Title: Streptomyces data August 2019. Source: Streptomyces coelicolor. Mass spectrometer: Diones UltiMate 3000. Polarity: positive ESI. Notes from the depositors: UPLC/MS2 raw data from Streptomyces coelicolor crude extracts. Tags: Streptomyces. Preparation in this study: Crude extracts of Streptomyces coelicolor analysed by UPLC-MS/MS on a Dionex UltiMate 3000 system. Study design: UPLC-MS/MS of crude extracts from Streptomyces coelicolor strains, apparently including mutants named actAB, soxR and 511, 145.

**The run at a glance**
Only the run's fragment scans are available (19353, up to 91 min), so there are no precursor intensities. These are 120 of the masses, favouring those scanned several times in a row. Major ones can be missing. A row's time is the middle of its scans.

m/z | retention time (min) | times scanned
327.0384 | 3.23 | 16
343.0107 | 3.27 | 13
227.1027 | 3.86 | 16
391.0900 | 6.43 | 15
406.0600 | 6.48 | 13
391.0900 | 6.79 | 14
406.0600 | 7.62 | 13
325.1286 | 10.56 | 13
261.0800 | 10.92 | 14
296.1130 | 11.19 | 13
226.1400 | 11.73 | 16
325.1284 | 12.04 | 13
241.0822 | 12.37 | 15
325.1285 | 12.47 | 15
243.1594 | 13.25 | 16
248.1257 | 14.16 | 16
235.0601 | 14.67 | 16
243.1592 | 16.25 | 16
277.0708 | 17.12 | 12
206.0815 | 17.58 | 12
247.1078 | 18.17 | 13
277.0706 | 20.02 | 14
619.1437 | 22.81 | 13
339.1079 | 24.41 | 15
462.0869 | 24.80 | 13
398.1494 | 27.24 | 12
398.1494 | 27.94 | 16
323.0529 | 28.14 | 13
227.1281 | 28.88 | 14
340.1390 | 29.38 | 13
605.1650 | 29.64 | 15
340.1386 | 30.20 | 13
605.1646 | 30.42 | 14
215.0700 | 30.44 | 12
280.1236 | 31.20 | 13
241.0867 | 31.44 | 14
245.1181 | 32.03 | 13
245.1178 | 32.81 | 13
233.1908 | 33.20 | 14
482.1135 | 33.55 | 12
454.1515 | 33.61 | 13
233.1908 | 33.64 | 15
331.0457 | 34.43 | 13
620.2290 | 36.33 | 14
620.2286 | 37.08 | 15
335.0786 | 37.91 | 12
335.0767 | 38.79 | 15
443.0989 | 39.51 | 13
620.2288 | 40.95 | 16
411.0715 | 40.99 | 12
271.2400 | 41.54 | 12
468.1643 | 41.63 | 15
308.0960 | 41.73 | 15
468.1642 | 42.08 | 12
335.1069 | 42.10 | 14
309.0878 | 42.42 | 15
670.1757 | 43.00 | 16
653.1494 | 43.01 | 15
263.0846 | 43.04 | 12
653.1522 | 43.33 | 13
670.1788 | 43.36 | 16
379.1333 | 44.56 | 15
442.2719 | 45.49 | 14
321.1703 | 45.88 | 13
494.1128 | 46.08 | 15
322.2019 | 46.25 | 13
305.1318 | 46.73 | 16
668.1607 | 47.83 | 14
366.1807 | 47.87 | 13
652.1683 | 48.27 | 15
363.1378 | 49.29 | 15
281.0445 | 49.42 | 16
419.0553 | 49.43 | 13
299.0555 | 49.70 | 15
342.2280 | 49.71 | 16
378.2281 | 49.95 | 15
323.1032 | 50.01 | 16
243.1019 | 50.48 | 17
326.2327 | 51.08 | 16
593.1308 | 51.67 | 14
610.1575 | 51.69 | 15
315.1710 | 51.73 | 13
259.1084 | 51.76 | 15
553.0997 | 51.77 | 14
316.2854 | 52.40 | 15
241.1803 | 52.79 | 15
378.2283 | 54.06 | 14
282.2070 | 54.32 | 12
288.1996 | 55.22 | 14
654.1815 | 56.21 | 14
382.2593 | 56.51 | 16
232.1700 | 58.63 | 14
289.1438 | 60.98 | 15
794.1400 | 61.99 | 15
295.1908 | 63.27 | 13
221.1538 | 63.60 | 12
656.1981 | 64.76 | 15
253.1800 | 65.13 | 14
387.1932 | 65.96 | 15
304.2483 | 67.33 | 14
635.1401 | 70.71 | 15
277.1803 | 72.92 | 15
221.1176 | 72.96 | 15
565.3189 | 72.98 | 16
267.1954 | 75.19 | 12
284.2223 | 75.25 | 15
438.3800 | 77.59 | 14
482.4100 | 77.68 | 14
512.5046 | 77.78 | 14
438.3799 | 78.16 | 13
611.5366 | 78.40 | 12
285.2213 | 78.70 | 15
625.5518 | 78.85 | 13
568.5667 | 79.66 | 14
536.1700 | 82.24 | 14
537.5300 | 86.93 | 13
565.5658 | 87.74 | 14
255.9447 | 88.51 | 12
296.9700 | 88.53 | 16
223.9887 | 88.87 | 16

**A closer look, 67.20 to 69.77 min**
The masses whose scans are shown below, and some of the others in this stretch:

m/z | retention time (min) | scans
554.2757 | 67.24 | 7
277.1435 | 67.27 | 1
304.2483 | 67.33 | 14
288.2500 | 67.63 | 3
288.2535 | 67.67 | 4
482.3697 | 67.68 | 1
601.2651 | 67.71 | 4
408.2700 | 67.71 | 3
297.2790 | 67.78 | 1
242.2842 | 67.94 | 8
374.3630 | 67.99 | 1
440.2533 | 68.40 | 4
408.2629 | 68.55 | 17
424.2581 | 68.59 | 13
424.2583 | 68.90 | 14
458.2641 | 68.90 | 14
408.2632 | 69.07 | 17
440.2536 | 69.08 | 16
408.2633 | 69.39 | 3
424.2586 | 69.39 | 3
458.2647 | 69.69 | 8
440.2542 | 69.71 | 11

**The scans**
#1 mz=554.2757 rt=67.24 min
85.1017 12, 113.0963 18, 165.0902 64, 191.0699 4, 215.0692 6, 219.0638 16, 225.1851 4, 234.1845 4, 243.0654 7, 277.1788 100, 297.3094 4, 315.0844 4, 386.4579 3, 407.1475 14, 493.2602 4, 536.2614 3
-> Formula candidates: C31H40NO8+, score 0.83. If right, neutral C31H39NO8, [M+H]+. Assuming C31H40NO8+: fragment formulas: 407.1475 C24H23O6+, 315.0844 C17H15O6+, 277.1788 C17H25O3+, 243.0654 C14H11O4+, 234.1845 C15H24NO+, 219.0638 C12H11O4+, 215.0692 C13H11O3+, 191.0699 C11H11O3+, 165.0902 C10H13O2+, 113.0963 C7H13O+, 85.1017 C6H13+. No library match.

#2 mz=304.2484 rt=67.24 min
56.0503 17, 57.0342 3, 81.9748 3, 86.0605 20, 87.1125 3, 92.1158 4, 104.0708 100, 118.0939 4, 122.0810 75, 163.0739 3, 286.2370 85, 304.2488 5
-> Ion C16H34NO4+, likely [M+H]+ of C16H33NO4; structure open. Likely class: Fatty Acyls.
Candidates for C16H33NO4 [M+H]+, with the chance of each: [2-amino-3-hydroxy-2-(hydroxymethyl)propyl] dodecanoate, CCCCCCCCCCCC(=O)OCC(N)(CO)CO (8%) | N-[1,3-dihydroxy-2-(hydroxymethyl)propan-2-yl]dodecanamide, CCCCCCCCCCCC(=O)NC(CO)(CO)CO (4%) | none of these (88%)
Annotated peaks: m/z 56.0503 C3H6N+ | m/z 86.0605 C4H8NO+ | m/z 104.0708 C4H10NO2+ | m/z 122.0810 C4H12NO3+ | m/z 286.2370 C16H32NO3+ (H2O lost) | m/z 304.2488 precursor

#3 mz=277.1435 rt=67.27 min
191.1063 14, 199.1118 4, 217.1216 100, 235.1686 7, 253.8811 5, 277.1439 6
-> Composition C16H21O4+; not identified further.
Candidates for C16H20O4 [M+H]+, with the chance of each: 2S,3S-acetylpterosin C, CC(=O)OCCc1c(C)cc2c(c1C)C(=O)C(C)C2O (15%) | [(3S,4S)-1-oxo-3-pentyl-3,4-dihydroisochromen-4-yl] acetate, CCCCCC1OC(=O)c2ccccc2C1OC(C)=O (3%) | none of these (82%)
Annotated peaks: m/z 191.1063 C12H15O2+ (C4H6O2 lost) | m/z 217.1216 C14H17O2+ (C2H4O2 lost) | m/z 277.1439 precursor

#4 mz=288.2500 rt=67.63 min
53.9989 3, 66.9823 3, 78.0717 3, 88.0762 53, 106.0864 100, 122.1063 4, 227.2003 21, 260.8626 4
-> By mass alone: 88.0762 C4H10NO+. No formula scored well. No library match.

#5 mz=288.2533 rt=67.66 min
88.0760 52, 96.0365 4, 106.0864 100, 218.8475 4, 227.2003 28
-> Lauryl diethanolamide, CCCCCCCCCCCC(=O)N(CCO)CCO or a close isomer (C16H33NO3, [M+H]+). Likely class: Fatty Acyls.
Candidates for C16H33NO3 [M+H]+, with the chance of each: Lauryl diethanolamide, CCCCCCCCCCCC(=O)N(CCO)CCO (16%) | none of these (84%)
Annotated peaks: m/z 88.0760 C4H10NO+ | m/z 106.0864 C4H12NO2+ | m/z 227.2003 C14H27O2+ (C2H7NO lost)

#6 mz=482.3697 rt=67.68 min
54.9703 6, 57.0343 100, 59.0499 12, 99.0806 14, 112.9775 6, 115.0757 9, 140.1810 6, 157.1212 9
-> Ion C24H52NO8+, likely [M+NH4]+ of C24H48O8; structure open. Likely class: Organooxygen compounds.
Candidates for C24H48O8 [M+NH4]+, with the chance of each: C=CCOCC(C)OCC(C)OCC(C)OCC(C)OCC(C)OCC(C)OCC(C)O (in silico) (22%) | none of these (78%)
Annotated peaks: m/z 57.0343 C3H5O+ | m/z 59.0499 C3H7O+ | m/z 99.0806 C6H11O+ | m/z 115.0757 C6H11O2+ | m/z 157.1212 C9H17O2+

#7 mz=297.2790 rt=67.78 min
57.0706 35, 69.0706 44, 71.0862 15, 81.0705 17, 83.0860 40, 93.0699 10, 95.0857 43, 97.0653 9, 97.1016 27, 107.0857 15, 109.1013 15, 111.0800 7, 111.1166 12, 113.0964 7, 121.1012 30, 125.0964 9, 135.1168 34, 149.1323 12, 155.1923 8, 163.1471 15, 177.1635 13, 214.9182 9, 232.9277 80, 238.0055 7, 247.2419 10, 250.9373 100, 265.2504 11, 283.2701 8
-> Composition C19H37O2+; not identified further.
Annotated peaks: m/z 57.0706 C4H9+ | m/z 69.0706 C5H9+ | m/z 71.0862 C5H11+ | m/z 81.0705 C6H9+ | m/z 83.0860 C6H11+ | m/z 93.0699 C7H9+ | m/z 95.0857 C7H11+ | m/z 97.0653 C6H9O+ | m/z 97.1016 C7H13+ | m/z 107.0857 C8H11+ | m/z 109.1013 C8H13+ | m/z 111.0800 C7H11O+ | m/z 111.1166 C8H15+ | m/z 113.0964 C7H13O+ | m/z 121.1012 C9H13+ | m/z 125.0964 C8H13O+ | m/z 135.1168 C10H15+ | m/z 149.1323 C11H17+ | m/z 163.1471 C12H19+ | m/z 247.2419 C18H31+

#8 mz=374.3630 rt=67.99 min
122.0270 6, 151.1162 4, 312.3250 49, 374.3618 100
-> Composition C22H48NO3+; not identified further.
Annotated peaks: m/z 312.3250 C20H42NO+ (C2H6O2 lost) | m/z 374.3618 precursor

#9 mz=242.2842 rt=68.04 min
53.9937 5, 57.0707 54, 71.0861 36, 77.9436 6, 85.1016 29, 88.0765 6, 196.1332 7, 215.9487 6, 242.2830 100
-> Composition C16H36N+; not identified further. Likely class: Organonitrogen compounds. This scan alone may not settle the call.
Annotated peaks: m/z 57.0707 C4H9+ | m/z 71.0861 C5H11+ | m/z 85.1016 C6H13+ | m/z 242.2830 precursor

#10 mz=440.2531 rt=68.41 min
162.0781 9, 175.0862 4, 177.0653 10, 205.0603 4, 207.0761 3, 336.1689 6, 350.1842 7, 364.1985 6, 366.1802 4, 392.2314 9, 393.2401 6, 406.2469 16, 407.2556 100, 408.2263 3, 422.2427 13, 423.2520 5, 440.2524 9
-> Neutral losses: H2O to 422.2427. Formula candidates: C25H34N3O4+, score 0.37. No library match.

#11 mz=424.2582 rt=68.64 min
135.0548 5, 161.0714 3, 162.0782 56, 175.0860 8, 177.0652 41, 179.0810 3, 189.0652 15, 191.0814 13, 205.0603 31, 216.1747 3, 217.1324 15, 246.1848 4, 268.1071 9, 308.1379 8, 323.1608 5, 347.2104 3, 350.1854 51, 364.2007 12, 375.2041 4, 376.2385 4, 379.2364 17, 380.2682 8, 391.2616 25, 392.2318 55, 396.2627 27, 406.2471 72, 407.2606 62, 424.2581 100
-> Neutral losses: H2O to 406.2471, CO to 396.2627, CH4O to 392.2318, CH3NO to 379.2364. No formula scored well. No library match.

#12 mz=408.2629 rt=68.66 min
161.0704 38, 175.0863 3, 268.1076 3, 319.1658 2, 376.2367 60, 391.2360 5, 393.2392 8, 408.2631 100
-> Neutral losses: CH4O to 376.2367. Formula candidates: C25H34N3O2+, score 0.70. If right, neutral C25H33N3O2, [M+H]+. Assuming C25H34N3O2+: fragment formulas: 391.2360 C25H31N2O2+, 376.2367 C24H30N3O+, 268.1076 C15H14N3O2+, 175.0863 C10H11N2O+, 161.0704 C9H9N2O+. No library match.

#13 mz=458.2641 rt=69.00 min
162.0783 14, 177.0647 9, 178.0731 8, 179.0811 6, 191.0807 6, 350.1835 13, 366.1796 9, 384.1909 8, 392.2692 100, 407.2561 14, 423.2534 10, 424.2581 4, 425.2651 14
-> Formula candidates: C25H36N3O5+, score 0.12. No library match.

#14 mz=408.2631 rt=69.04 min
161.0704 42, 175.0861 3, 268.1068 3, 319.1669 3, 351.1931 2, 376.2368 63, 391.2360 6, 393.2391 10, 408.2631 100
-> Neutral losses: CH4O to 376.2368. Formula candidates: C25H34N3O2+, score 0.77. If right, neutral C25H33N3O2, [M+H]+. Assuming C25H34N3O2+: fragment formulas: 391.2360 C25H31N2O2+, 376.2368 C24H30N3O+, 268.1068 C15H14N3O2+, 175.0861 C10H11N2O+, 161.0704 C9H9N2O+. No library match.

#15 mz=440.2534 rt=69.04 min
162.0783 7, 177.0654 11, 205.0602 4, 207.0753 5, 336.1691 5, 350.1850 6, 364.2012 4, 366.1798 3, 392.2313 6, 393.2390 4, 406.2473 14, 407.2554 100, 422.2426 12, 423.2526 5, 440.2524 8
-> Neutral losses: H2O to 422.2426. Formula candidates: C25H34N3O4+, score 0.41. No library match.

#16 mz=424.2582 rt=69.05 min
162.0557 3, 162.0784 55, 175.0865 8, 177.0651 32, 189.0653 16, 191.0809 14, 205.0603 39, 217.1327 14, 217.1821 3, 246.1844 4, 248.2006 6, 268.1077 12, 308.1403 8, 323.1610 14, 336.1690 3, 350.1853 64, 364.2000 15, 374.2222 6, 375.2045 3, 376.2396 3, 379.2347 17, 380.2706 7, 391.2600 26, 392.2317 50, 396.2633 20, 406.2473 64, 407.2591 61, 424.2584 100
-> Neutral losses: H2O to 406.2473, CO to 396.2633, CH4O to 392.2317, CH3NO to 379.2347. No formula scored well. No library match.

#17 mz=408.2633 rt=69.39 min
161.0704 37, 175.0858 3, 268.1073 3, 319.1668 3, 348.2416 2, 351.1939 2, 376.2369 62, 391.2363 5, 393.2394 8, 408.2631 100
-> Best ion formula, uncertain: C25H34N3O2+. This scan alone may not settle the call.
Candidates for C25H33N3O2 [M+H]+, with the chance of each: Premarineosin A, COC1=CC(c2ccc[nH]2)=NC12OC(C)CC1CCCCCCCc3ccc([nH]3)C12 (27%) | COC1=CC(c2ccc[nH]2)=NC1=Cc1ccc(CCCCCCCCCC(C)=O)[nH]1 (5%) | none of these (68%)
Annotated peaks: m/z 161.0704 C9H9N2O+ | m/z 175.0858 C10H11N2O+ | m/z 268.1073 C15H14N3O2+ | m/z 376.2369 C24H30N3O+ (CH4O lost) | m/z 391.2363 C25H31N2O2+ (NH3 lost) | m/z 393.2394 C24H31N3O2+• | m/z 408.2631 precursor

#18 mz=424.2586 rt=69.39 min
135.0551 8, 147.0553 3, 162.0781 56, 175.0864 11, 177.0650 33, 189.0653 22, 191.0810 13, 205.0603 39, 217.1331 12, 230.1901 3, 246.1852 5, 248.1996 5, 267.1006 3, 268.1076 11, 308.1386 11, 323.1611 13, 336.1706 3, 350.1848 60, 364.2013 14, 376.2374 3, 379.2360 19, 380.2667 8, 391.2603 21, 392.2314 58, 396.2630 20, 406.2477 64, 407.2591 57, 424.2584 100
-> Best ion formula, uncertain: C25H34N3O3+. This scan alone may not settle the call.
Annotated peaks: m/z 135.0551 C7H7N2O+ | m/z 147.0553 C8H7N2O+ | m/z 162.0781 C9H10N2O+• | m/z 175.0864 C10H11N2O+ | m/z 177.0650 C9H9N2O2+ | m/z 189.0653 C10H9N2O2+ | m/z 191.0810 C10H11N2O2+ | m/z 205.0603 C10H9N2O3+ | m/z 217.1331 C13H17N2O+ | m/z 230.1901 C16H24N+ | m/z 246.1852 C16H24NO+ | m/z 248.1996 C16H26NO+ | m/z 267.1006 C17H15O3+ | m/z 268.1076 C15H14N3O2+ | m/z 308.1386 C18H18N3O2+ | m/z 323.1611 C19H21N3O2+• | m/z 336.1706 C20H22N3O2+ (C5H12O lost) | m/z 350.1848 C21H24N3O2+ (C4H10O lost) | m/z 364.2013 C22H26N3O2+ (C3H8O lost) | m/z 376.2374 C24H30N3O+ (CH4O2 lost) | m/z 379.2360 C24H31N2O2+ (CH3NO lost) | m/z 392.2314 C24H30N3O2+ (CH4O lost) | m/z 396.2630 C24H34N3O2+ (CO lost) | m/z 406.2477 C25H32N3O2+ (H2O lost) | m/z 424.2584 precursor

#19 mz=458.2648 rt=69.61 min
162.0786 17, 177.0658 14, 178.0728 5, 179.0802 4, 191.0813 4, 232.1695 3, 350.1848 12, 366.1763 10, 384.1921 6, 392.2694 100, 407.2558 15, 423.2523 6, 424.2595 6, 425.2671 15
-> Formula candidates: C25H36N3O5+, score 0.26. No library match.

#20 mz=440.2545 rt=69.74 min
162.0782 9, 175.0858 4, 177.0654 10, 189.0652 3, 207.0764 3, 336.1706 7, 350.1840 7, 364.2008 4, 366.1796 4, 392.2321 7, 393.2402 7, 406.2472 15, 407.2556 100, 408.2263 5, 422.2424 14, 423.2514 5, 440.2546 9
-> Formula only (level 4): C25H33N3O4, [M+H]+.
Annotated peaks: m/z 175.0858 C10H11N2O+ | m/z 177.0654 C9H9N2O2+ | m/z 336.1706 C20H22N3O2+ | m/z 350.1840 C21H24N3O2+ (C4H10O2 lost) | m/z 392.2321 C24H30N3O2+ (CH4O2 lost) | m/z 408.2263 C24H30N3O3+ (CH4O lost) | m/z 422.2424 C25H32N3O3+ (H2O lost) | m/z 440.2546 precursor

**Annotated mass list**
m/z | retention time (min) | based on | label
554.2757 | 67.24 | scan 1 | unknown
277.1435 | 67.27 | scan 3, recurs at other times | C16H21O4+ (perhaps background, or a peak's tail)
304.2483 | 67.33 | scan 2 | probably C16H33NO4 [M+H]+
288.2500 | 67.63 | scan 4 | unknown
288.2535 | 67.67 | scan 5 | Lauryl diethanolamide or an isomer, C16H33NO3 [M+H]+, usually a lab contaminant
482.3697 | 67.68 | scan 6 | probably C24H48O8 [M+NH4]+
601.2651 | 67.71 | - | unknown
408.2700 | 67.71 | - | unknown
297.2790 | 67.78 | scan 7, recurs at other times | C19H37O2+ (perhaps background, or a peak's tail)
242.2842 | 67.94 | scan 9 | probably C16H36N+
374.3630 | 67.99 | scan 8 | C22H48NO3+
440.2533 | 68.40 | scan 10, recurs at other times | unknown (perhaps background, or a peak's tail)
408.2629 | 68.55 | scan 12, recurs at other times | unknown (perhaps background, or a peak's tail)
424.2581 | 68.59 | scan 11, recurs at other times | unknown (perhaps background, or a peak's tail)
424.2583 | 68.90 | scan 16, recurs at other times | unknown (perhaps background, or a peak's tail)
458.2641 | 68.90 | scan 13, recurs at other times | unknown (perhaps background, or a peak's tail)
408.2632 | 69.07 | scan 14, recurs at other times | unknown (perhaps background, or a peak's tail)
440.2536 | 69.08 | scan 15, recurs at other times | unknown (perhaps background, or a peak's tail)
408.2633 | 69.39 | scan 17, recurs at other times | tentatively C25H34N3O2+ (perhaps background, or a peak's tail)
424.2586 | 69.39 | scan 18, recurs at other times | tentatively C25H34N3O3+ (perhaps background, or a peak's tail)
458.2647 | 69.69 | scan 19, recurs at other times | unknown (perhaps background, or a peak's tail)
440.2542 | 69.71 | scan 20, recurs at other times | probably C25H33N3O4 [M+H]+ (perhaps background, or a peak's tail)